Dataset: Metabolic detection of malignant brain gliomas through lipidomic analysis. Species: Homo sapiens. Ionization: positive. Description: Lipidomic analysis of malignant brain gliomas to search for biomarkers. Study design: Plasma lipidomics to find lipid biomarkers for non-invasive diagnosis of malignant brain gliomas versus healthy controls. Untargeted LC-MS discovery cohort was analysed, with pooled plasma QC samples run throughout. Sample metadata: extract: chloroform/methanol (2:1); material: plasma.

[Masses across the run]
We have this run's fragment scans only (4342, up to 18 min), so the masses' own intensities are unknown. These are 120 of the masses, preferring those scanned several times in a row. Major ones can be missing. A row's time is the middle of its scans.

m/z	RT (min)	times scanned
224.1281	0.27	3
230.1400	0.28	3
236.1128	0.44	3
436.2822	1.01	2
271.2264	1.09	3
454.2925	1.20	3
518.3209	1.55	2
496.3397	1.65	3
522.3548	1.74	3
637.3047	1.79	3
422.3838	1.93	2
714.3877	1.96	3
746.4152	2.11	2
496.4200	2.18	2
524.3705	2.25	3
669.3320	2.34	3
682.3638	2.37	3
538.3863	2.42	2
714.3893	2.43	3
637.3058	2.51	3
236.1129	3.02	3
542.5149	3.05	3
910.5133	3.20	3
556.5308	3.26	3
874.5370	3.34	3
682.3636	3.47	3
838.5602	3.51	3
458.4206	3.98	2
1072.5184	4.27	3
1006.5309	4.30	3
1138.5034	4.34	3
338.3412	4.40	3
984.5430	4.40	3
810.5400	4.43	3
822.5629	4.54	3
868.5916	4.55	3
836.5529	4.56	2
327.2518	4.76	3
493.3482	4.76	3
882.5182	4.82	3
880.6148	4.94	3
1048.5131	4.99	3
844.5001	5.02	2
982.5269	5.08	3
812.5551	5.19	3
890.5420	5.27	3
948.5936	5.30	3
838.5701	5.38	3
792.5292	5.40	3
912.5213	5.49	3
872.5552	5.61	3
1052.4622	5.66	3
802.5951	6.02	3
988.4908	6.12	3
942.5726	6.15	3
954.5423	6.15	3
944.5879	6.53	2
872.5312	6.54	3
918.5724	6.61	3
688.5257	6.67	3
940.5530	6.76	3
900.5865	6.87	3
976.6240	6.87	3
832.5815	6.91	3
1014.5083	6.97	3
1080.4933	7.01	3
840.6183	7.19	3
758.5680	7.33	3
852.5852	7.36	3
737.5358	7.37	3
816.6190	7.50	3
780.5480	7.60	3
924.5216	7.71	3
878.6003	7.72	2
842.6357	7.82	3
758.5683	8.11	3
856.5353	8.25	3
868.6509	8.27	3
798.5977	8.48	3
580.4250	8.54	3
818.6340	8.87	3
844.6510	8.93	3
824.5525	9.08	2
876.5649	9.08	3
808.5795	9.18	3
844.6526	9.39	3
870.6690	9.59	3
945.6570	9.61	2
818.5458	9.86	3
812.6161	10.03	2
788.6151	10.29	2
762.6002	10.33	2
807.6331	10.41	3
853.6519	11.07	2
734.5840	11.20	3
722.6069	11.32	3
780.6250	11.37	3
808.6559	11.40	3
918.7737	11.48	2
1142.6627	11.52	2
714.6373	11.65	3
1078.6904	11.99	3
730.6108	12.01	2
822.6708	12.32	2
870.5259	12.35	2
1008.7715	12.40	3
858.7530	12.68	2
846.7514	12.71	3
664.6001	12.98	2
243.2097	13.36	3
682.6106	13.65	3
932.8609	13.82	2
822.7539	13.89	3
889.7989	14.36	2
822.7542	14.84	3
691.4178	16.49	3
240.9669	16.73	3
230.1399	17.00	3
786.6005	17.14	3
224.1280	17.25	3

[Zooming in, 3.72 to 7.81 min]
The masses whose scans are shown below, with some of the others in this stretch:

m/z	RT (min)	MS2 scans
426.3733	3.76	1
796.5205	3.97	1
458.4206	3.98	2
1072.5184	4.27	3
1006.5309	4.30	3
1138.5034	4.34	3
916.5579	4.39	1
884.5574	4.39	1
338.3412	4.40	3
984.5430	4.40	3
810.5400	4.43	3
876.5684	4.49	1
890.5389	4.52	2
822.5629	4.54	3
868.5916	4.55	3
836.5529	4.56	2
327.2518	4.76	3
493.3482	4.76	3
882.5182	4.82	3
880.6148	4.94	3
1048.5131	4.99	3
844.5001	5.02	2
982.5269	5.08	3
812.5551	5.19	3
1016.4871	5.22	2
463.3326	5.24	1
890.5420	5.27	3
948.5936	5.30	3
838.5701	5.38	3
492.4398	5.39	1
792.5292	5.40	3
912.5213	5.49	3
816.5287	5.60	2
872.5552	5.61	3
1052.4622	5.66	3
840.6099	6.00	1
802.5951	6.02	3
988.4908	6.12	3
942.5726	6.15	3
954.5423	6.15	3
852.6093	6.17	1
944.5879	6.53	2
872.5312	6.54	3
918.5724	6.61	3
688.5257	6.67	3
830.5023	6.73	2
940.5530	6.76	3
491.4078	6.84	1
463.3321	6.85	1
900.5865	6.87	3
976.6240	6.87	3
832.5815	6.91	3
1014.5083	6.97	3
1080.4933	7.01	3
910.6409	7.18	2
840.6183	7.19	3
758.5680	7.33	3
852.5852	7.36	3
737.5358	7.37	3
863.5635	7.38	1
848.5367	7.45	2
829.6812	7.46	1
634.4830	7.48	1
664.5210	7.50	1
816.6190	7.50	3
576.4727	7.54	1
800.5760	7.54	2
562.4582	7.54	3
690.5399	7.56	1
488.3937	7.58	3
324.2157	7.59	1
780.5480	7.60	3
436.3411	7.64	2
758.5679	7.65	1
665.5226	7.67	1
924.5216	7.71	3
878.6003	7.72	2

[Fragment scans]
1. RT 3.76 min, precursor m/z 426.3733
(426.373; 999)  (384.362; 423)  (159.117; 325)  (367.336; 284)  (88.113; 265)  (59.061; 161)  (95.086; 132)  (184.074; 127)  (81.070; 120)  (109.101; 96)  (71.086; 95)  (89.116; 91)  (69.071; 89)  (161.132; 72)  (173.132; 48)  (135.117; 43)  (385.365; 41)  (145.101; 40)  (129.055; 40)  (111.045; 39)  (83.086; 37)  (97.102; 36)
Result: Tentative composition C29H48NO+. A better scan would help confirm this.
Peak assignments: m/z 426.373 C29H48NO+ precursor; m/z 384.362 C27H46N+; m/z 367.336 C27H43+; m/z 173.132 C13H17+; m/z 161.132 C12H17+; m/z 159.117 C12H15+; m/z 145.101 C11H13+; m/z 135.117 C10H15+; m/z 109.101 C8H13+; m/z 97.102 C7H13+; m/z 95.086 C7H11+; m/z 88.113 C5H14N+; m/z 83.086 C6H11+; m/z 81.070 C6H9+; m/z 71.086 C5H11+; m/z 69.071 C5H9+

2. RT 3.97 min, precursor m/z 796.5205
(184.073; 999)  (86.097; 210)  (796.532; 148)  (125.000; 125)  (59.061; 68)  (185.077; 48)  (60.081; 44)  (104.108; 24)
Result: By mass alone: 86.097 C5H12N+, 59.061 C2H7N2+. No formula scored well. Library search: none.

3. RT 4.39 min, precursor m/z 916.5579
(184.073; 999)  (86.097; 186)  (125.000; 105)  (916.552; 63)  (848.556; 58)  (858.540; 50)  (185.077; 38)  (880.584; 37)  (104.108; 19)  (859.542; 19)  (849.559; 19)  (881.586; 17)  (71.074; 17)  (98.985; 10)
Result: Tentative composition C49H84NNaO11P+. This ion alone may not settle the call.
Peak assignments: m/z 86.097 C5H12N+

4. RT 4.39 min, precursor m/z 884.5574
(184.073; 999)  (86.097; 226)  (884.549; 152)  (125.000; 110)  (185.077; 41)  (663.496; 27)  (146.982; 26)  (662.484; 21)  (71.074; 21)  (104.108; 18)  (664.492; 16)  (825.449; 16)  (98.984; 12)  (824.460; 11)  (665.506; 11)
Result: Tentative composition C45H84NNaO12P+. This ion alone may not settle the call.
Peak assignments: m/z 86.097 C5H12N+

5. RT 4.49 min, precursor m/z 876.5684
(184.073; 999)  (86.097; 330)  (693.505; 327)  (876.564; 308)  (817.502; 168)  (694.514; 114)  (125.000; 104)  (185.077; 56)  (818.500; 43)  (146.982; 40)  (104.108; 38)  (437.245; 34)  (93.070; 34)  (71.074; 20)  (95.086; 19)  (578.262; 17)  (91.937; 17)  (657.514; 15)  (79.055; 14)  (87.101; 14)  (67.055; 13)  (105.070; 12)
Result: Mass differences fit C3H9N to 817.502. By mass alone: 86.097 C5H12N+. No formula scored well. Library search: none.

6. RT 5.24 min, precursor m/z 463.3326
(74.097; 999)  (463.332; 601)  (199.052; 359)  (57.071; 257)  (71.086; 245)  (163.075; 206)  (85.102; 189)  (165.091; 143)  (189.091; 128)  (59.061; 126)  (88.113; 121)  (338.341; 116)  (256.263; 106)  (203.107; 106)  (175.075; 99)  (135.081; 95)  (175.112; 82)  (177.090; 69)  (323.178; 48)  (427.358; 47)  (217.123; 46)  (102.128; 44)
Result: By mass alone: 88.113 C5H14N+, 85.102 C6H13+, 74.097 C4H12N+, 71.086 C5H11+, 59.061 C2H7N2+, 57.071 C4H9+. Ranked ion formulas (unconfirmed): C30H43N2O2+ 0.12. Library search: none.

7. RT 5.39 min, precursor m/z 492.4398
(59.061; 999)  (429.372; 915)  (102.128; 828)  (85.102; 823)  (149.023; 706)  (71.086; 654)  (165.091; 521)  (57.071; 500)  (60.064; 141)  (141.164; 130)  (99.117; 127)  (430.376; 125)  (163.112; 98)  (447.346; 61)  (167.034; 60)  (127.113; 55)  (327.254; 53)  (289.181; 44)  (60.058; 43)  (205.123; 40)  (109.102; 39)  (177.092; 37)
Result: Composition C31H58NO3+; not identified further.
Peak assignments: m/z 429.372 C29H49O2+; m/z 205.123 C13H17O2+; m/z 165.091 C10H13O2+; m/z 163.112 C11H15O+; m/z 141.164 C10H21+; m/z 127.113 C8H15O+; m/z 99.117 C7H15+; m/z 85.102 C6H13+; m/z 71.086 C5H11+; m/z 57.071 C4H9+

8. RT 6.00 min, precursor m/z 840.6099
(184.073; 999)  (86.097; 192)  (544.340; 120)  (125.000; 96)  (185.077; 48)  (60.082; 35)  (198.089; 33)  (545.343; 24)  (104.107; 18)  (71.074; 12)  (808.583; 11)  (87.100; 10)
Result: Tentative composition C47H87NO9P+.
Peak assignments: m/z 544.340 C28H51NO7P+; m/z 125.000 C2H6O4P+; m/z 86.097 C5H12N+

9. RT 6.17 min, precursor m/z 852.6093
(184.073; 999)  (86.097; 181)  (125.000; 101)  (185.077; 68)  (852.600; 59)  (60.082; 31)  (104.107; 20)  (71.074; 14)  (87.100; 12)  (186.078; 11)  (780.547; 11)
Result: Likely the lipid PC 40:5;O (C48H86NO9P, [M+H]+).
Peak assignments: m/z 125.000 C2H6O4P+; m/z 86.097 C5H12N+

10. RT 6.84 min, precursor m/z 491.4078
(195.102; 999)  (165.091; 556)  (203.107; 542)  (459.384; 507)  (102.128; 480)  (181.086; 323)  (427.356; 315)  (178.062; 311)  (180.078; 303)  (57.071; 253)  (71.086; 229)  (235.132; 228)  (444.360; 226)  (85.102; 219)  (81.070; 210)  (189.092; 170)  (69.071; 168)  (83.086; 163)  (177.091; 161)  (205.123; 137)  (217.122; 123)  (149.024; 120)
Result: Tentative composition C31H55O4+.
Peak assignments: m/z 459.384 C30H51O3+; m/z 427.356 C29H47O2+; m/z 235.132 C14H19O3+; m/z 217.122 C14H17O2+; m/z 205.123 C13H17O2+; m/z 203.107 C13H15O2+; m/z 195.102 C11H15O3+; m/z 189.092 C12H13O2+; m/z 181.086 C10H13O3+; m/z 177.091 C11H13O2+; m/z 165.091 C10H13O2+; m/z 149.024 C8H5O3+; m/z 85.102 C6H13+; m/z 83.086 C6H11+; m/z 81.070 C6H9+; m/z 71.086 C5H11+; m/z 69.071 C5H9+; m/z 57.071 C4H9+

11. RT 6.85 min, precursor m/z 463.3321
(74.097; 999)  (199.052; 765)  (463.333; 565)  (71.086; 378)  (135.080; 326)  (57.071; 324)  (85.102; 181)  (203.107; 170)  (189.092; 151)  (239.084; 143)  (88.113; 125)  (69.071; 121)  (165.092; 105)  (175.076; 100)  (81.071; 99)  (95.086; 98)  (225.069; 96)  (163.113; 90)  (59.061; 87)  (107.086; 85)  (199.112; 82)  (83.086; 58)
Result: By mass alone: 107.086 C8H11+, 95.086 C7H11+, 88.113 C5H14N+, 85.102 C6H13+, 83.086 C6H11+, 81.071 C6H9+, 74.097 C4H12N+, 71.086 C5H11+, 69.071 C5H9+, 59.061 C2H7N2+, 57.071 C4H9+. No formula scored well. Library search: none.

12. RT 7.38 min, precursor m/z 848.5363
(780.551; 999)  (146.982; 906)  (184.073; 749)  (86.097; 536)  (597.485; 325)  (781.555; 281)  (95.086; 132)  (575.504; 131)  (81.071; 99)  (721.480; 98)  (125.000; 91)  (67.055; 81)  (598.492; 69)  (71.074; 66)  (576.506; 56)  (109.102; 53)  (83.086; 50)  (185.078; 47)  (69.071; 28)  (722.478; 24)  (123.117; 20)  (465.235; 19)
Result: By mass alone: 109.102 C8H13+, 95.086 C7H11+, 86.097 C5H12N+, 83.086 C6H11+, 81.071 C6H9+, 67.055 C5H7+. No formula scored well. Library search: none.

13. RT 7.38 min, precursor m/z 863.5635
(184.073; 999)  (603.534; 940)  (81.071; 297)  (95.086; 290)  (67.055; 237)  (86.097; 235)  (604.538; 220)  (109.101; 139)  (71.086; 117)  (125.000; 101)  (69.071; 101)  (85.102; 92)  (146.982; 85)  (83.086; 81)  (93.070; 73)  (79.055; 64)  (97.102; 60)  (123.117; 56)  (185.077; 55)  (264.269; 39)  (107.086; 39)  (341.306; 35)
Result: By mass alone: 123.117 C9H15+, 109.101 C8H13+, 97.102 C7H13+, 95.086 C7H11+, 93.070 C7H9+, 86.097 C5H12N+, 85.102 C6H13+, 83.086 C6H11+, 81.071 C6H9+, 79.055 C6H7+, 71.086 C5H11+, 69.071 C5H9+, 67.055 C5H7+. No formula scored well. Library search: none.

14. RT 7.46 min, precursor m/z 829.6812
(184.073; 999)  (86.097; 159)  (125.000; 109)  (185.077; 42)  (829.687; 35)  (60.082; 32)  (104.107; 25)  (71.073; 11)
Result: Tentative composition C47H94N2O7P+.
Peak assignments: m/z 829.687 C47H94N2O7P+ precursor; m/z 125.000 C2H6O4P+; m/z 86.097 C5H12N+

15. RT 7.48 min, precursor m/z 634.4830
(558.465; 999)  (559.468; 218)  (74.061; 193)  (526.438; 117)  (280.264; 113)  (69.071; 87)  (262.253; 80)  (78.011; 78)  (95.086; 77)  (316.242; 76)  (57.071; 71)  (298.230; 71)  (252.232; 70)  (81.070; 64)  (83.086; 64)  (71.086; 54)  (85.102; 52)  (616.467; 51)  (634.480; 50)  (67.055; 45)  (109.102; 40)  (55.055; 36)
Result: By mass alone: 95.086 C7H11+, 85.102 C6H13+, 83.086 C6H11+, 81.070 C6H9+, 74.061 C3H8NO+, 71.086 C5H11+, 69.071 C5H9+, 57.071 C4H9+. Ranked ion formulas (unconfirmed): C41H64NO4+ 0.36. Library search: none.

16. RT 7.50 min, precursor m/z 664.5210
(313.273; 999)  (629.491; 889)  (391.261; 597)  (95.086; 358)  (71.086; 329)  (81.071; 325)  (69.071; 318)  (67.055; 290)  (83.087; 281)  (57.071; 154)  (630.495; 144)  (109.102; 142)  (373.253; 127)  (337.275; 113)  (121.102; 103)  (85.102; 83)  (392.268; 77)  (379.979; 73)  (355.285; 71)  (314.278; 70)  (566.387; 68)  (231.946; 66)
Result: By mass alone: 121.102 C9H13+, 109.102 C8H13+, 95.086 C7H11+, 85.102 C6H13+, 83.087 C6H11+, 81.071 C6H9+, 71.086 C5H11+, 69.071 C5H9+, 67.055 C5H7+, 57.071 C4H9+. No formula scored well. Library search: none.

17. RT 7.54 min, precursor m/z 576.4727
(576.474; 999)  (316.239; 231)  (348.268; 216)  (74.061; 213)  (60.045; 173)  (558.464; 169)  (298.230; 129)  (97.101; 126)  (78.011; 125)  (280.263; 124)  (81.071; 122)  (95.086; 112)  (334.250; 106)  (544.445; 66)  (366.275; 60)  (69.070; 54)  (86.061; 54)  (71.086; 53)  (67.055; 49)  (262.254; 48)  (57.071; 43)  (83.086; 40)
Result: Mass differences fit H2O to 558.464. Ranked ion formulas (unconfirmed): C32H67NO5P+ 0.82; C34H62N3O4+ 0.15. Top candidate: [M+H]+ of C32H66NO5P. Under C32H67NO5P+: assigned ions: 558.464 C32H65NO4P+, 366.275 C18H41NO4P+, 348.268 C18H39NO3P+, 334.250 C17H37NO3P+, 280.263 C18H34NO+, 262.254 C18H32N+, 97.101 C7H13+, 95.086 C7H11+, 86.061 C4H8NO+, 83.086 C6H11+, 81.071 C6H9+, 74.061 C3H8NO+, 71.086 C5H11+, 69.070 C5H9+, 67.055 C5H7+, 60.045 C2H6NO+, 57.071 C4H9+. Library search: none.

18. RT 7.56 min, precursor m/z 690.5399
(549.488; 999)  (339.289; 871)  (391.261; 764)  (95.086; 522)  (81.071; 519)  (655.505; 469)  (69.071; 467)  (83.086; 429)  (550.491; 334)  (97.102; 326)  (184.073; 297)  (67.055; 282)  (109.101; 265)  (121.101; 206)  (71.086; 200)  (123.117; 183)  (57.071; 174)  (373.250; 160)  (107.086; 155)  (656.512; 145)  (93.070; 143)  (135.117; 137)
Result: Likely the lipid PC O-30:1 (C38H76NO7P, [M+H]+). A better scan would help confirm this.
Peak assignments: m/z 655.505 C38H72O6P+; m/z 549.488 C35H65O4+; m/z 391.261 C20H40O5P+; m/z 373.250 C20H38O4P+; m/z 339.289 C21H39O3+; m/z 135.117 C10H15+; m/z 123.117 C9H15+; m/z 121.101 C9H13+; m/z 109.101 C8H13+; m/z 107.086 C8H11+; m/z 97.102 C7H13+; m/z 95.086 C7H11+; m/z 93.070 C7H9+; m/z 83.086 C6H11+; m/z 81.071 C6H9+; m/z 71.086 C5H11+; m/z 69.071 C5H9+; m/z 67.055 C5H7+; m/z 57.071 C4H9+

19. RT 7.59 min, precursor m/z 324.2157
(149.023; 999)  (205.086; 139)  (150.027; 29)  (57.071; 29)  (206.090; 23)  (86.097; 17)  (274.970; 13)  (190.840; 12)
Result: [M+NH4]+ of C18H26O4; a weak lead is 2-O-(3-methylbutyl) 1-O-pentyl benzene-1,2-dicarboxylate, CCCCCOC(=O)c1ccccc1C(=O)OCCC(C)C or something close to it. Class: Benzene and substituted derivatives.
Peak assignments: m/z 149.023 C8H5O3+

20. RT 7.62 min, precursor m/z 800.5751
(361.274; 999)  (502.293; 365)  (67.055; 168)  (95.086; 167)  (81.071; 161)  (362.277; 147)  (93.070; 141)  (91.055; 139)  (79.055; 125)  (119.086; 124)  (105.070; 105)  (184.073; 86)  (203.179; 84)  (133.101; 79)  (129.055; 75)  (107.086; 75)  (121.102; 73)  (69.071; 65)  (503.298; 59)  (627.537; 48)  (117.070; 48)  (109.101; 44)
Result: Tentative composition C44H83NO9P+.
Peak assignments: m/z 627.537 C41H71O4+; m/z 502.293 C25H45NO7P+; m/z 361.274 C23H37O3+; m/z 203.179 C15H23+; m/z 133.101 C10H13+; m/z 129.055 C6H9O3+; m/z 121.102 C9H13+; m/z 119.086 C9H11+; m/z 117.070 C9H9+; m/z 109.101 C8H13+; m/z 107.086 C8H11+; m/z 105.070 C8H9+; m/z 95.086 C7H11+; m/z 93.070 C7H9+; m/z 91.055 C7H7+; m/z 81.071 C6H9+; m/z 79.055 C6H7+; m/z 69.071 C5H9+; m/z 67.055 C5H7+

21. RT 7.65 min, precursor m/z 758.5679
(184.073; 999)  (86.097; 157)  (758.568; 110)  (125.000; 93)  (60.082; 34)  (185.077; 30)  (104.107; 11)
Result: [M+H]+ of PC 34:2, C42H80NO8P (rule-based lipid annotation).
Peak assignments: m/z 758.568 C42H81NO8P+ precursor; m/z 125.000 C2H6O4P+; m/z 86.097 C5H12N+

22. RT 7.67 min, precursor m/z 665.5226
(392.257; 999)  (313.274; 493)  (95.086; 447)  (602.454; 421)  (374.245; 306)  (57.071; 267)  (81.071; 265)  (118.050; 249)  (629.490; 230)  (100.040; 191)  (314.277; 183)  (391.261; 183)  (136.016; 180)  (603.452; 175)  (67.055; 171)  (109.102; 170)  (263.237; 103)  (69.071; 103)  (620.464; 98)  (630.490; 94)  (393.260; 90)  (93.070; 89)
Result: By mass alone: 118.050 C4H8NO3+, 109.102 C8H13+, 100.040 C4H6NO2+, 95.086 C7H11+, 93.070 C7H9+, 81.071 C6H9+, 69.071 C5H9+, 67.055 C5H7+, 57.071 C4H9+. No formula scored well. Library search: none.

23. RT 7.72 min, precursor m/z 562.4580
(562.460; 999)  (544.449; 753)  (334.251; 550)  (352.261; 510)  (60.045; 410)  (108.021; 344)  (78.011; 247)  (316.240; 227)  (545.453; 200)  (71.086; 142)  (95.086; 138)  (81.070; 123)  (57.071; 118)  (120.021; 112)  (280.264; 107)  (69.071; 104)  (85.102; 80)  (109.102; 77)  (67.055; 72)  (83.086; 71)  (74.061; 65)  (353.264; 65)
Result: Mass differences fit H2O to 544.449. By mass alone: 109.102 C8H13+, 95.086 C7H11+, 85.102 C6H13+, 83.086 C6H11+, 81.070 C6H9+, 74.061 C3H8NO+, 71.086 C5H11+, 69.071 C5H9+, 67.055 C5H7+, 60.045 C2H6NO+, 57.071 C4H9+. Ranked ion formulas (unconfirmed): C31H65NO5P+ 0.40; C33H60N3O4+ 0.30. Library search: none.

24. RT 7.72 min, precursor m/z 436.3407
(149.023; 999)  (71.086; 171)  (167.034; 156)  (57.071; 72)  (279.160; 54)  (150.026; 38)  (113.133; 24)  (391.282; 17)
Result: Likely formula C26H42O4 ([M+NH4]+, ion C26H46NO4+).
Structure candidates for C26H42O4 [M+NH4]+, most likely first: Dinonyl phthalate, CCCCCCCCCOC(=O)c1ccccc1C(=O)OCCCCCCCCC, p=11%; Octyl decyl phthalate, CCCCCCCCCCOC(=O)c1ccccc1C(=O)OCCCCCCCC, p=5%; 1-O-heptyl 2-O-undecyl benzene-1,2-dicarboxylate, CCCCCCCCCCCOC(=O)c1ccccc1C(=O)OCCCCCCC, p=4%; bis(2-ethylheptyl) benzene-1,2-dicarboxylate, CCCCCC(CC)COC(=O)c1ccccc1C(=O)OCC(CC)CCCCC, p=3%; not listed, p=77%
Peak assignments: m/z 279.160 C16H23O4+; m/z 167.034 C8H7O4+; m/z 149.023 C8H5O3+; m/z 71.086 C5H11+; m/z 57.071 C4H9+

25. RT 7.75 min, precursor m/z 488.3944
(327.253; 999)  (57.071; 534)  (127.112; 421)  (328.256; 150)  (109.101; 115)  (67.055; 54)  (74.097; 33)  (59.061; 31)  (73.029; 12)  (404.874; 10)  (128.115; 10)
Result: Tentative composition C27H54NO6+.
Peak assignments: m/z 327.253 C19H35O4+; m/z 127.112 C8H15O+; m/z 109.101 C8H13+; m/z 67.055 C5H7+; m/z 57.071 C4H9+

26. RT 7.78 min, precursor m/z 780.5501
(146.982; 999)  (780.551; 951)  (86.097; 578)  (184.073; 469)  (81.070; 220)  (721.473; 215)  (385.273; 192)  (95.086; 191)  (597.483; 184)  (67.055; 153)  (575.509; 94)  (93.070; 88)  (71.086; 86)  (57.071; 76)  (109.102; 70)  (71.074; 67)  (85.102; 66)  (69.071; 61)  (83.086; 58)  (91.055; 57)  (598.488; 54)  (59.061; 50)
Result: Elutes with scan 21, and the two masses fit one molecule, C42H80NO8P, as [M+H]+ there and [M+Na]+ here. Without that clue: Tentative composition C44H79NO8P+. Class: Glycerophospholipids.
Peak assignments: m/z 780.551 C44H79NO8P+ precursor; m/z 109.102 C8H13+; m/z 95.086 C7H11+; m/z 93.070 C7H9+; m/z 91.055 C7H7+; m/z 86.097 C5H12N+; m/z 85.102 C6H13+; m/z 83.086 C6H11+; m/z 81.070 C6H9+; m/z 71.086 C5H11+; m/z 69.071 C5H9+; m/z 67.055 C5H7+; m/z 57.071 C4H9+

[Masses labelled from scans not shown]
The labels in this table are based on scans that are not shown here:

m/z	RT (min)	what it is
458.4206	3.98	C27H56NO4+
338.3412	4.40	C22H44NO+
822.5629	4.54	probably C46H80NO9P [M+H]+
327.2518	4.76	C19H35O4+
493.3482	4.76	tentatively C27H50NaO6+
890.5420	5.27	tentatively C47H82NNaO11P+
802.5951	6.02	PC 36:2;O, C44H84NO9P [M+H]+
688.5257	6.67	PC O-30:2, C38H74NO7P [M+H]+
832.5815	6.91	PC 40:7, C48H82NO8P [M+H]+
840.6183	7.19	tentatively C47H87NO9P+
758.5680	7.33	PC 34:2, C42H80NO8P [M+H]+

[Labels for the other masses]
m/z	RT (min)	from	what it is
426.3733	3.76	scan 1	tentatively C29H48NO+
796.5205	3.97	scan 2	not assigned
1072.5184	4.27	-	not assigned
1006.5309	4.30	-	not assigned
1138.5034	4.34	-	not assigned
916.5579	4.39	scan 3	tentatively C49H84NNaO11P+
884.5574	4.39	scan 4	tentatively C45H84NNaO12P+
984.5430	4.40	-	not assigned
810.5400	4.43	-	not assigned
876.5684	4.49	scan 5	not assigned
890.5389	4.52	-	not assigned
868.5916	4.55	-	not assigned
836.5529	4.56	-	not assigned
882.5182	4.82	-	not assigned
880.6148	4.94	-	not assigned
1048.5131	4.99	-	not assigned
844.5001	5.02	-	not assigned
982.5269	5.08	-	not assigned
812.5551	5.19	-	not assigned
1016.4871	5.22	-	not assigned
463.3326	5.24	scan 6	not assigned
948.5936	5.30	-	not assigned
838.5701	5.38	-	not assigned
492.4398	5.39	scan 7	C31H58NO3+
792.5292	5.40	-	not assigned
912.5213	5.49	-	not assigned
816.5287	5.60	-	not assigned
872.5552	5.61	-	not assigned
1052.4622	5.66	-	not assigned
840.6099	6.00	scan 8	tentatively C47H87NO9P+
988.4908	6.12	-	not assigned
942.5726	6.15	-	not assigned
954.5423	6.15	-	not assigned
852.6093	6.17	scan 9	likely PC 40:5;O, C48H86NO9P [M+H]+
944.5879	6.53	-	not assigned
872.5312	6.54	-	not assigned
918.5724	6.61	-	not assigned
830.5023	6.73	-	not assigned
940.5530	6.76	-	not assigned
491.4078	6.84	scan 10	tentatively C31H55O4+
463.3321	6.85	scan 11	not assigned
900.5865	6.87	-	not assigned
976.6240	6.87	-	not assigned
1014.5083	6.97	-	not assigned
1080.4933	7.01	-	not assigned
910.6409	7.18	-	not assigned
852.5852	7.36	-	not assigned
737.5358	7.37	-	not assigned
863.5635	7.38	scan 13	not assigned
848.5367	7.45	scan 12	not assigned
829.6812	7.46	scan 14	tentatively C47H94N2O7P+
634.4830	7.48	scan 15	not assigned
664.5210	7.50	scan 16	not assigned
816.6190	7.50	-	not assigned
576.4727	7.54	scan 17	not assigned
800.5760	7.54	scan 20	tentatively C44H83NO9P+
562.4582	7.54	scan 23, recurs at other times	not assigned (perhaps background, or a peak's tail)
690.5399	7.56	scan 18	likely PC O-30:1, C38H76NO7P [M+H]+
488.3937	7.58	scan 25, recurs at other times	tentatively C27H54NO6+ (perhaps background, or a peak's tail)
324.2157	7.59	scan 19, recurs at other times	tentatively 2-O-(3-methylbutyl) 1-O-pentyl benzene-1,2-dicarboxylate or an isomer, C18H26O4 [M+NH4]+, usually a lab contaminant (perhaps background, or a peak's tail)
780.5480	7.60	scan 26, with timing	tentatively C44H79NO8P+, though it may just be [M+Na]+ of the molecule that gives 758.5679 (PC 34:2)
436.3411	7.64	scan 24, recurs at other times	probably C26H42O4 [M+NH4]+ (perhaps background, or a peak's tail)
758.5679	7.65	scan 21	PC 34:2, C42H80NO8P [M+H]+
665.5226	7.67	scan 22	not assigned
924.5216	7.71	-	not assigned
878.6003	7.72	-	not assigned